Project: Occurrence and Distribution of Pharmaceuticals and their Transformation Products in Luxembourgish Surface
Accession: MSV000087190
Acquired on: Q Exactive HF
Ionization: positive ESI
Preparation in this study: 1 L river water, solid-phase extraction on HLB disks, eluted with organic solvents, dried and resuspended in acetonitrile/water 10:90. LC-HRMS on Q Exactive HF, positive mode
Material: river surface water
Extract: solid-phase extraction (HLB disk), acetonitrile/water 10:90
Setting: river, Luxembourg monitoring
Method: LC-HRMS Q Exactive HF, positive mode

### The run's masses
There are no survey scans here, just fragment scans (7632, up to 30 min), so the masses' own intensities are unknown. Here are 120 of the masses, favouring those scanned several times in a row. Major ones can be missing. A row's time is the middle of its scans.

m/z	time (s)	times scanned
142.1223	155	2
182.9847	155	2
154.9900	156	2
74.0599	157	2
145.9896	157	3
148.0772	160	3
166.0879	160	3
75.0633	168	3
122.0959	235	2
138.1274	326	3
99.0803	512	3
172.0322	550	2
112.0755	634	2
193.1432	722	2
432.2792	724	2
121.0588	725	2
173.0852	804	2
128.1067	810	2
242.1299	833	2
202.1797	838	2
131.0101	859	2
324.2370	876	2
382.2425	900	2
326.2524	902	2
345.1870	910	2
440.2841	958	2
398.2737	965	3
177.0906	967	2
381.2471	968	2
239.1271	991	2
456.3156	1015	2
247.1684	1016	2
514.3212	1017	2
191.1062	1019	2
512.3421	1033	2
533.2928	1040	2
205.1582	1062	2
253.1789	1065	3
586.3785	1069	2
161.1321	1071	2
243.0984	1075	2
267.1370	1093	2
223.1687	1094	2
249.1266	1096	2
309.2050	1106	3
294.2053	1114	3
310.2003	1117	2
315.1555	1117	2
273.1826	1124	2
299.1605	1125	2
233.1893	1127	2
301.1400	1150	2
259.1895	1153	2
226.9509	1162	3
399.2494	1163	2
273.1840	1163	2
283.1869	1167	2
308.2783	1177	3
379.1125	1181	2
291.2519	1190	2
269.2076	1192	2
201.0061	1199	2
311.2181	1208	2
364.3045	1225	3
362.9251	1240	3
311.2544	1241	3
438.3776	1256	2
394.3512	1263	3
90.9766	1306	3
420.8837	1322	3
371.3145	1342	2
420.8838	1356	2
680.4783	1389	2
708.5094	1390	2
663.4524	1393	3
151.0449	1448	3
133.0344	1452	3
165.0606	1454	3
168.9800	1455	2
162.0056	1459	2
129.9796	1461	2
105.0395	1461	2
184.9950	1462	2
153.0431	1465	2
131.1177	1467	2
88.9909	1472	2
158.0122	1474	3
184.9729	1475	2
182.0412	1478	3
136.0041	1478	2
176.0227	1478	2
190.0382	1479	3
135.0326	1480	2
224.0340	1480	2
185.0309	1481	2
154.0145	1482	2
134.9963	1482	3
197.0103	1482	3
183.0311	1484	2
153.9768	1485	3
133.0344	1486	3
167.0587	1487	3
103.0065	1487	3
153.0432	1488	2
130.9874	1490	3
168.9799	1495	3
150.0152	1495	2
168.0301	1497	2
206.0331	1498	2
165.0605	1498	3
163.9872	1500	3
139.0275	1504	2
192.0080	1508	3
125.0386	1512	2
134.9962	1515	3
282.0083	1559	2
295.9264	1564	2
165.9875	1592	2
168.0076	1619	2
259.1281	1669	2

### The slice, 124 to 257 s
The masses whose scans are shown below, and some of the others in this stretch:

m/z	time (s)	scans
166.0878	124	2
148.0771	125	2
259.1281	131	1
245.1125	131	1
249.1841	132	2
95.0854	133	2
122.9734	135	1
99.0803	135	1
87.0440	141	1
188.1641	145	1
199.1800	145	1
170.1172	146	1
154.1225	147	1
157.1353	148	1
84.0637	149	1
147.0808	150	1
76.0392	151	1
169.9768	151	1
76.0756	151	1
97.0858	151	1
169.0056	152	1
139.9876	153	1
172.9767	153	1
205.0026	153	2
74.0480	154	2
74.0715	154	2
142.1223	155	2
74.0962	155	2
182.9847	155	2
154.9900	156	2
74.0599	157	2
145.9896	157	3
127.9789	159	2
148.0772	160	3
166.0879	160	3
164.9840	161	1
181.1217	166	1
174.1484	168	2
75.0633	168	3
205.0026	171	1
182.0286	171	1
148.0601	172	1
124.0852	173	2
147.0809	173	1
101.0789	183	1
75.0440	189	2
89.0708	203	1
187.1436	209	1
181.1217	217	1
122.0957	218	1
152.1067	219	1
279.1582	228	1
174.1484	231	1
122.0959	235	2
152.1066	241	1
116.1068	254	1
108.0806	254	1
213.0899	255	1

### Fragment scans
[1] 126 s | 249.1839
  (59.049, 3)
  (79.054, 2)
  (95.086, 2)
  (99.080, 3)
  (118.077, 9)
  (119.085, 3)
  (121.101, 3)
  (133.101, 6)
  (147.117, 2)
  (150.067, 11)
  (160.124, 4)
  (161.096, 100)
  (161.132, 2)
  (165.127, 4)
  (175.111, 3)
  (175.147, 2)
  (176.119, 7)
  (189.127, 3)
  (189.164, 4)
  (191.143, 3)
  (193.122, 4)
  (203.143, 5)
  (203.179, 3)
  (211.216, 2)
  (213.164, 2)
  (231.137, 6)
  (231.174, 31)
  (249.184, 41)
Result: Fragments: 231.174 C16H23O+, 161.096 C11H13O+. Best ion formula, uncertain: C16H25O2+. Estimated probability 0.86.

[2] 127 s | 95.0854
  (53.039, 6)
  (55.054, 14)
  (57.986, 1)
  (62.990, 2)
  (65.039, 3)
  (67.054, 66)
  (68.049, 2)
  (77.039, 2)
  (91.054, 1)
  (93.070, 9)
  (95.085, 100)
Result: Assigned product ions: 67.054 C5H7+, 65.039 C5H5+, 55.054 C4H7+, 53.039 C4H5+. The ion is C7H11+. Estimated probability 1.00.

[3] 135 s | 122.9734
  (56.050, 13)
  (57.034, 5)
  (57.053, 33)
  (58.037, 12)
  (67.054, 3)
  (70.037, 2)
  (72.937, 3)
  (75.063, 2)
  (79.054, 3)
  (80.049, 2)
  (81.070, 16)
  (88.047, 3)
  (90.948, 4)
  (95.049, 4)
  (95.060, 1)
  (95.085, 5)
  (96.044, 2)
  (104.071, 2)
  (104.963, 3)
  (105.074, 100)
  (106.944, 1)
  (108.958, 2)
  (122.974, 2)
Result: No formula scored well. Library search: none.

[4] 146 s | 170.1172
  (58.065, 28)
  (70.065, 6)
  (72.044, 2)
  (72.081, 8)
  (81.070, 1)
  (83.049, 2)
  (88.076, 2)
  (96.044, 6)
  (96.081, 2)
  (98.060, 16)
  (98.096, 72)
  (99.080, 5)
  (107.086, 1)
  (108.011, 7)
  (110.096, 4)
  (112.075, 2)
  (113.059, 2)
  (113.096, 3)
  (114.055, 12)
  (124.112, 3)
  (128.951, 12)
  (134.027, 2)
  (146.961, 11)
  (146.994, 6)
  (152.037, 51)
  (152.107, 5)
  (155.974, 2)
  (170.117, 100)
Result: Losses from the precursor: C4H8 to 114.055. C9H16NO2+; most likely C9H15NO2 as [M+H]+. No structure assigned. Estimated probability 0.79.

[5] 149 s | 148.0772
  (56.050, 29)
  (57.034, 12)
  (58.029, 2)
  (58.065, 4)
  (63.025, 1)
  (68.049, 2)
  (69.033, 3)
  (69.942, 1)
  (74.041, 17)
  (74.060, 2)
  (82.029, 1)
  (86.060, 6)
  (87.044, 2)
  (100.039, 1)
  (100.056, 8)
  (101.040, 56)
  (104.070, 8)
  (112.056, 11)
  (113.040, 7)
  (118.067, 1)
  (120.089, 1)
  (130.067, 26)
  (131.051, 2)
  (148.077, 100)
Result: Losses from the precursor: H2O to 130.067, H2O + NH3 to 113.040, 2 H2O to 112.056. Low-mass fragments fit 86.060 C4H8NO+, 58.065 C3H8N+, 57.034 C3H5O+, 56.050 C3H6N+. No formula scored well. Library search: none.

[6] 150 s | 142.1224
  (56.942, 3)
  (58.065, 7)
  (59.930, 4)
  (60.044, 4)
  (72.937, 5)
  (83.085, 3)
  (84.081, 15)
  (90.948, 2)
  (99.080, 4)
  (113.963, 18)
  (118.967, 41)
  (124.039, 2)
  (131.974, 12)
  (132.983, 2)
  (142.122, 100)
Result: Fragments: 99.080 C6H11O+, 84.081 C5H10N+, 83.085 C6H11+, 60.044 C2H6NO+, 58.065 C3H8N+. Best ion formula, uncertain: C8H16NO+.

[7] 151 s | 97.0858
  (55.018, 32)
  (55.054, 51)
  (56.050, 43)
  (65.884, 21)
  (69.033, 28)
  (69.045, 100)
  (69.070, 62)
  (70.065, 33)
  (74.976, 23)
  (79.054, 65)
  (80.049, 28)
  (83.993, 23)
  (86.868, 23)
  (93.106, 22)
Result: No formula scored well. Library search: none.

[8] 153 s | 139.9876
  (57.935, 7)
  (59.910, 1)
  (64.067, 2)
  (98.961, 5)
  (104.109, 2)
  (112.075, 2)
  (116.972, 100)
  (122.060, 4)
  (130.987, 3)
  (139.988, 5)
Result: Likely inorganic or metal-containing ion. Estimated probability 0.80.

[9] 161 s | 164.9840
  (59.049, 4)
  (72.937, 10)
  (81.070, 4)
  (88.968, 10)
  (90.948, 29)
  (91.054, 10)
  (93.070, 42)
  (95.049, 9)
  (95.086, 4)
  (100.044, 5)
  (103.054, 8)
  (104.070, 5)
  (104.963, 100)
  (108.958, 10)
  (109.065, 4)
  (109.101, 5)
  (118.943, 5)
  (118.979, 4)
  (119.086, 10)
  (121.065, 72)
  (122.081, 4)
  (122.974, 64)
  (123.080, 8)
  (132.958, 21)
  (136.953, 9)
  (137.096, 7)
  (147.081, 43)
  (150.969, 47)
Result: Reads as iron adduct ion (FeC3H9O4+). Estimated probability 0.97.

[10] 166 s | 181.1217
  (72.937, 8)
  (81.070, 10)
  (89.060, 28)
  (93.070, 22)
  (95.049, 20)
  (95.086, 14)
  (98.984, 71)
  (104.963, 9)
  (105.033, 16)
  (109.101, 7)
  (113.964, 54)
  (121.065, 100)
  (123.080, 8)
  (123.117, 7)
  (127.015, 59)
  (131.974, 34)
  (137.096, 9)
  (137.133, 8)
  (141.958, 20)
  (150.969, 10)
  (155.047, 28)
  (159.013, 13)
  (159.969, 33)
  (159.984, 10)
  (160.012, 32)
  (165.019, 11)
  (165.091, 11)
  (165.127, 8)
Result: Fragments: 165.091 C10H13O2+, 121.065 C8H9O+, 95.086 C7H11+, 95.049 C6H7O+, 93.070 C7H9+, 81.070 C6H9+. Best ion formula, uncertain: C11H17O2+. Much of the strong signal is not assigned to this ion.

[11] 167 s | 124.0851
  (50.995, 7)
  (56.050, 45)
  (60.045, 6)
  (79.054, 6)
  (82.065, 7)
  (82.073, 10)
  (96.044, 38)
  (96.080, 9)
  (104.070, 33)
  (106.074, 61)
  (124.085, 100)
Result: Losses from the precursor: H2O to 106.074. Low-mass fragments fit 96.080 C6H10N+, 82.065 C5H8N+, 79.054 C6H7+, 56.050 C3H6N+. No formula scored well. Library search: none.

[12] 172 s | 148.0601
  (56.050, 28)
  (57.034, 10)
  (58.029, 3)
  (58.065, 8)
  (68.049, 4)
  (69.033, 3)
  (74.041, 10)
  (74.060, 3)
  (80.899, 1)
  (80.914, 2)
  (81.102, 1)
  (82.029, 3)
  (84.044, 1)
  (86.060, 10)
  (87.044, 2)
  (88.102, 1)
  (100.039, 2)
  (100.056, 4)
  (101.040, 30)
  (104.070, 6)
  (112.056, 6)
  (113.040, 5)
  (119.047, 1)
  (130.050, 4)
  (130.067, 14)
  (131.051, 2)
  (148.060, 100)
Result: Losses from the precursor: H2O to 130.050, CO2 to 104.070, C2H2O3 to 74.060. C5H10NO4+; most likely C5H9NO4 as [M+H]+. No structure assigned. Estimated probability 0.88.

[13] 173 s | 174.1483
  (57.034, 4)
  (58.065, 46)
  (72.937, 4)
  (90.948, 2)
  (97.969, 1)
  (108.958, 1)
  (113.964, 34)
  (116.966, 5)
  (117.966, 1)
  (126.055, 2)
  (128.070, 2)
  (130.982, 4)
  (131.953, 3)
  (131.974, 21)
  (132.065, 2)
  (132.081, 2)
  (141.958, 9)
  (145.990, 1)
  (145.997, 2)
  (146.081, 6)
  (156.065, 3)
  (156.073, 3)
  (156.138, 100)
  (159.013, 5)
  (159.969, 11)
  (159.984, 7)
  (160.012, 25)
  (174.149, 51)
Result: Losses from the precursor: H2O to 156.138. Fragments: 156.138 C9H18NO+, 58.065 C3H8N+. C9H20NO2+; most likely C9H19NO2 as [M+H]+. No structure assigned. Estimated probability 0.84.

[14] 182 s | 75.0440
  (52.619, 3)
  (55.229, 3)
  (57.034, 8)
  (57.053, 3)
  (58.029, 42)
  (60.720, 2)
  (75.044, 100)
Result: Losses from the precursor: H2O to 57.034. C3H7O2+; most likely C3H6O2 as [M+H]+. No structure assigned.

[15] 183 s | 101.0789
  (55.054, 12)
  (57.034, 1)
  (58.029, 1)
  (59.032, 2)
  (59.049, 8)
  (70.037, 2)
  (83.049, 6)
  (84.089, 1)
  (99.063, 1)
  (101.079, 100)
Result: Losses from the precursor: CH5N to 70.037, C3H6 to 59.032. No formula scored well. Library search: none.

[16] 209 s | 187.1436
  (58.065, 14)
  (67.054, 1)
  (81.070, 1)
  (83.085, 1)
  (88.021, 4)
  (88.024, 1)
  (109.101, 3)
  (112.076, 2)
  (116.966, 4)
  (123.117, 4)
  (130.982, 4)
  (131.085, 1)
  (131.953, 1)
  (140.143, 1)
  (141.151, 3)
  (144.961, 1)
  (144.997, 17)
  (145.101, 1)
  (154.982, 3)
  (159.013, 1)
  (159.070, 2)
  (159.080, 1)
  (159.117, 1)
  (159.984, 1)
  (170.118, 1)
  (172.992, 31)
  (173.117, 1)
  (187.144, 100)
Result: Best ion formula, uncertain: C9H19N2O2+. This spectrum alone may not be enough to confirm it.

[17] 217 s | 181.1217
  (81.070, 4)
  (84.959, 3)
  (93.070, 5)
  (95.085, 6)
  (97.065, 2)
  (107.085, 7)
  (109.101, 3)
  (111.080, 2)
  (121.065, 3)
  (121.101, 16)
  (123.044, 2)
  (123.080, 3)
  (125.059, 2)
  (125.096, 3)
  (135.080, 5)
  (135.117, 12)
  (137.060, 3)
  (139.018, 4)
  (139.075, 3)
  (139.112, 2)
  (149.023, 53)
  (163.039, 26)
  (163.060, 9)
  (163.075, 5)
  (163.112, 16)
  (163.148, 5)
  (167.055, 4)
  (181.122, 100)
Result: Losses from the precursor: H2O to 163.112, CH2O2 to 135.117, C2H4O2 to 121.101. Fragments: 163.112 C11H15O+, 135.117 C10H15+, 135.080 C9H11O+, 121.101 C9H13+, 107.085 C8H11+, 95.085 C7H11+. The ion is C11H17O2+.

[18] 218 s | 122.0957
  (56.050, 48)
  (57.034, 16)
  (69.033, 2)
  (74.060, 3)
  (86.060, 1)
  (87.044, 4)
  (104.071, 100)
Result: The ion is C8H12N+.

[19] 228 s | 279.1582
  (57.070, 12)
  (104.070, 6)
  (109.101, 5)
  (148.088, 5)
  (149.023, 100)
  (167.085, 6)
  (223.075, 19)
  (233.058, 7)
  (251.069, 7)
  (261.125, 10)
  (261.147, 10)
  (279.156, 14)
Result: Losses from the precursor: H2O to 261.147. Tentatively Dibutyl phthalate, CCCCOC(=O)c1ccccc1C(=O)OCCCC or a related isomer (C16H22O4, [M+H]+). Estimated probability 0.53. Likely class: Benzene and substituted derivatives.

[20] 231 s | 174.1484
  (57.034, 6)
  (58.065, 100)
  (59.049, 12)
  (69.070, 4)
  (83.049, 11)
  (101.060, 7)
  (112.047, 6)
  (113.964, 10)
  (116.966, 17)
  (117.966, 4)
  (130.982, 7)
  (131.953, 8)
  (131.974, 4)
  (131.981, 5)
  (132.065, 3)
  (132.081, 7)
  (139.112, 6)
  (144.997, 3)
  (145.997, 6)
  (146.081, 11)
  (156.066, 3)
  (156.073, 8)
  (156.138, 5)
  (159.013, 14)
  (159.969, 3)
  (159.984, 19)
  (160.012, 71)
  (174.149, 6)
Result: Best ion formula, uncertain: C9H20NO2+.

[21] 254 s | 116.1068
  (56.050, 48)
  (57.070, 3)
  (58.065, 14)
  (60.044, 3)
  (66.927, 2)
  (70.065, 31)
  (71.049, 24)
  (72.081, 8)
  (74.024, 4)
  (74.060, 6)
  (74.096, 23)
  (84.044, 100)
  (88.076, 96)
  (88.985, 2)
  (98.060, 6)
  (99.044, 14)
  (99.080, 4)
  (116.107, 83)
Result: Losses from the precursor: C2H4 to 88.076, C2H2O to 74.096, C2H7N to 71.049, C2H6O to 70.065. The ion is C6H14NO+. Estimated probability 1.00.

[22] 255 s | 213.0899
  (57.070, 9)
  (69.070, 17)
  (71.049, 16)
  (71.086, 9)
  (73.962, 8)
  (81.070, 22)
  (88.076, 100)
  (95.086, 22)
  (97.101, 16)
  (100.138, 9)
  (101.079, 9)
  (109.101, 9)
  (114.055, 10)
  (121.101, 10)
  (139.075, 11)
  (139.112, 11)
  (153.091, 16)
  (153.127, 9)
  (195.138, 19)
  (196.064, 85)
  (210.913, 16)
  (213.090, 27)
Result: Losses from the precursor: NH3 to 196.064. Low-mass fragments fit 121.101 C9H13+, 95.086 C7H11+, 88.076 C4H10NO+, 81.070 C6H9+, 69.070 C5H9+. Formula candidates: C6H17N2O4S+, score 0.26. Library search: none.

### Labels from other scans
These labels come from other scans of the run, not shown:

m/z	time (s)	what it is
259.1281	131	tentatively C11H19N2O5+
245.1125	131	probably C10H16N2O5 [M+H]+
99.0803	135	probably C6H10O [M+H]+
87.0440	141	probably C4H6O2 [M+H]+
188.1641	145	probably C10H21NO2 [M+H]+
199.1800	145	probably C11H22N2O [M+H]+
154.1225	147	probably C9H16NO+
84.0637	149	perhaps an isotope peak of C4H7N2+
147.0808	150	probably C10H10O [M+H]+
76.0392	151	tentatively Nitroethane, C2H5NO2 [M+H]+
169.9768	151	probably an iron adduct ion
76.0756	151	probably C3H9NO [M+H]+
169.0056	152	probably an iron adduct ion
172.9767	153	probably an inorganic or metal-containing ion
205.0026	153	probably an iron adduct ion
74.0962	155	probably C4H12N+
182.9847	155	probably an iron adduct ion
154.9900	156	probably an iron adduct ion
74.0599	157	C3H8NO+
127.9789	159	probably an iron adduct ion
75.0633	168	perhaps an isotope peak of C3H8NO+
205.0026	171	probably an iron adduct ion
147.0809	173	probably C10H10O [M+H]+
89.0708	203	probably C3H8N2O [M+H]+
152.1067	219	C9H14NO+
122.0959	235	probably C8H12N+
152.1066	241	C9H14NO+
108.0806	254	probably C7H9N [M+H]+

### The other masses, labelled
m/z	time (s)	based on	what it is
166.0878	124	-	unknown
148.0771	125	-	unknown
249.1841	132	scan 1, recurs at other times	tentatively C16H25O2+ (perhaps background, or a peak's tail)
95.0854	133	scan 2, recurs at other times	C7H11+ (perhaps background, or a peak's tail)
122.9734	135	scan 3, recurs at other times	unknown (perhaps background, or a peak's tail)
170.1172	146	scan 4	probably C9H15NO2 [M+H]+
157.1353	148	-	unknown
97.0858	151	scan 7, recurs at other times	unknown (perhaps background, or a peak's tail)
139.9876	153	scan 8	probably an inorganic or metal-containing ion
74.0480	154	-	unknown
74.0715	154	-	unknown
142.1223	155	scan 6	tentatively C8H16NO+
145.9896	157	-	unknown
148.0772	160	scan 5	unknown
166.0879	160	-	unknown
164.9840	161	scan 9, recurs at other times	probably an iron adduct ion (perhaps background, or a peak's tail)
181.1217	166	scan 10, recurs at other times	tentatively C11H17O2+ (the spectrum may be mixed) (perhaps background, or a peak's tail)
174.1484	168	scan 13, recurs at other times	probably C9H19NO2 [M+H]+ (perhaps background, or a peak's tail)
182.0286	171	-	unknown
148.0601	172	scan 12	probably C5H9NO4 [M+H]+
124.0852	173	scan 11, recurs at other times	unknown (perhaps background, or a peak's tail)
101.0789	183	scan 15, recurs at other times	unknown (perhaps background, or a peak's tail)
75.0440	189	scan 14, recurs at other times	probably C3H6O2 [M+H]+ (perhaps background, or a peak's tail)
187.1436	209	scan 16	tentatively C9H19N2O2+
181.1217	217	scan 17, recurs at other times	probably C11H17O2+ (perhaps background, or a peak's tail)
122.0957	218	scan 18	probably C8H12N+
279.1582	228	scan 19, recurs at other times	tentatively Dibutyl phthalate or an isomer, C16H22O4 [M+H]+, usually a lab contaminant (perhaps background, or a peak's tail)
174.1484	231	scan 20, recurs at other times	tentatively C9H20NO2+ (perhaps background, or a peak's tail)
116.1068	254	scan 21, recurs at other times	C6H14NO+ (perhaps background, or a peak's tail)
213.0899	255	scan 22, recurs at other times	unknown (perhaps background, or a peak's tail)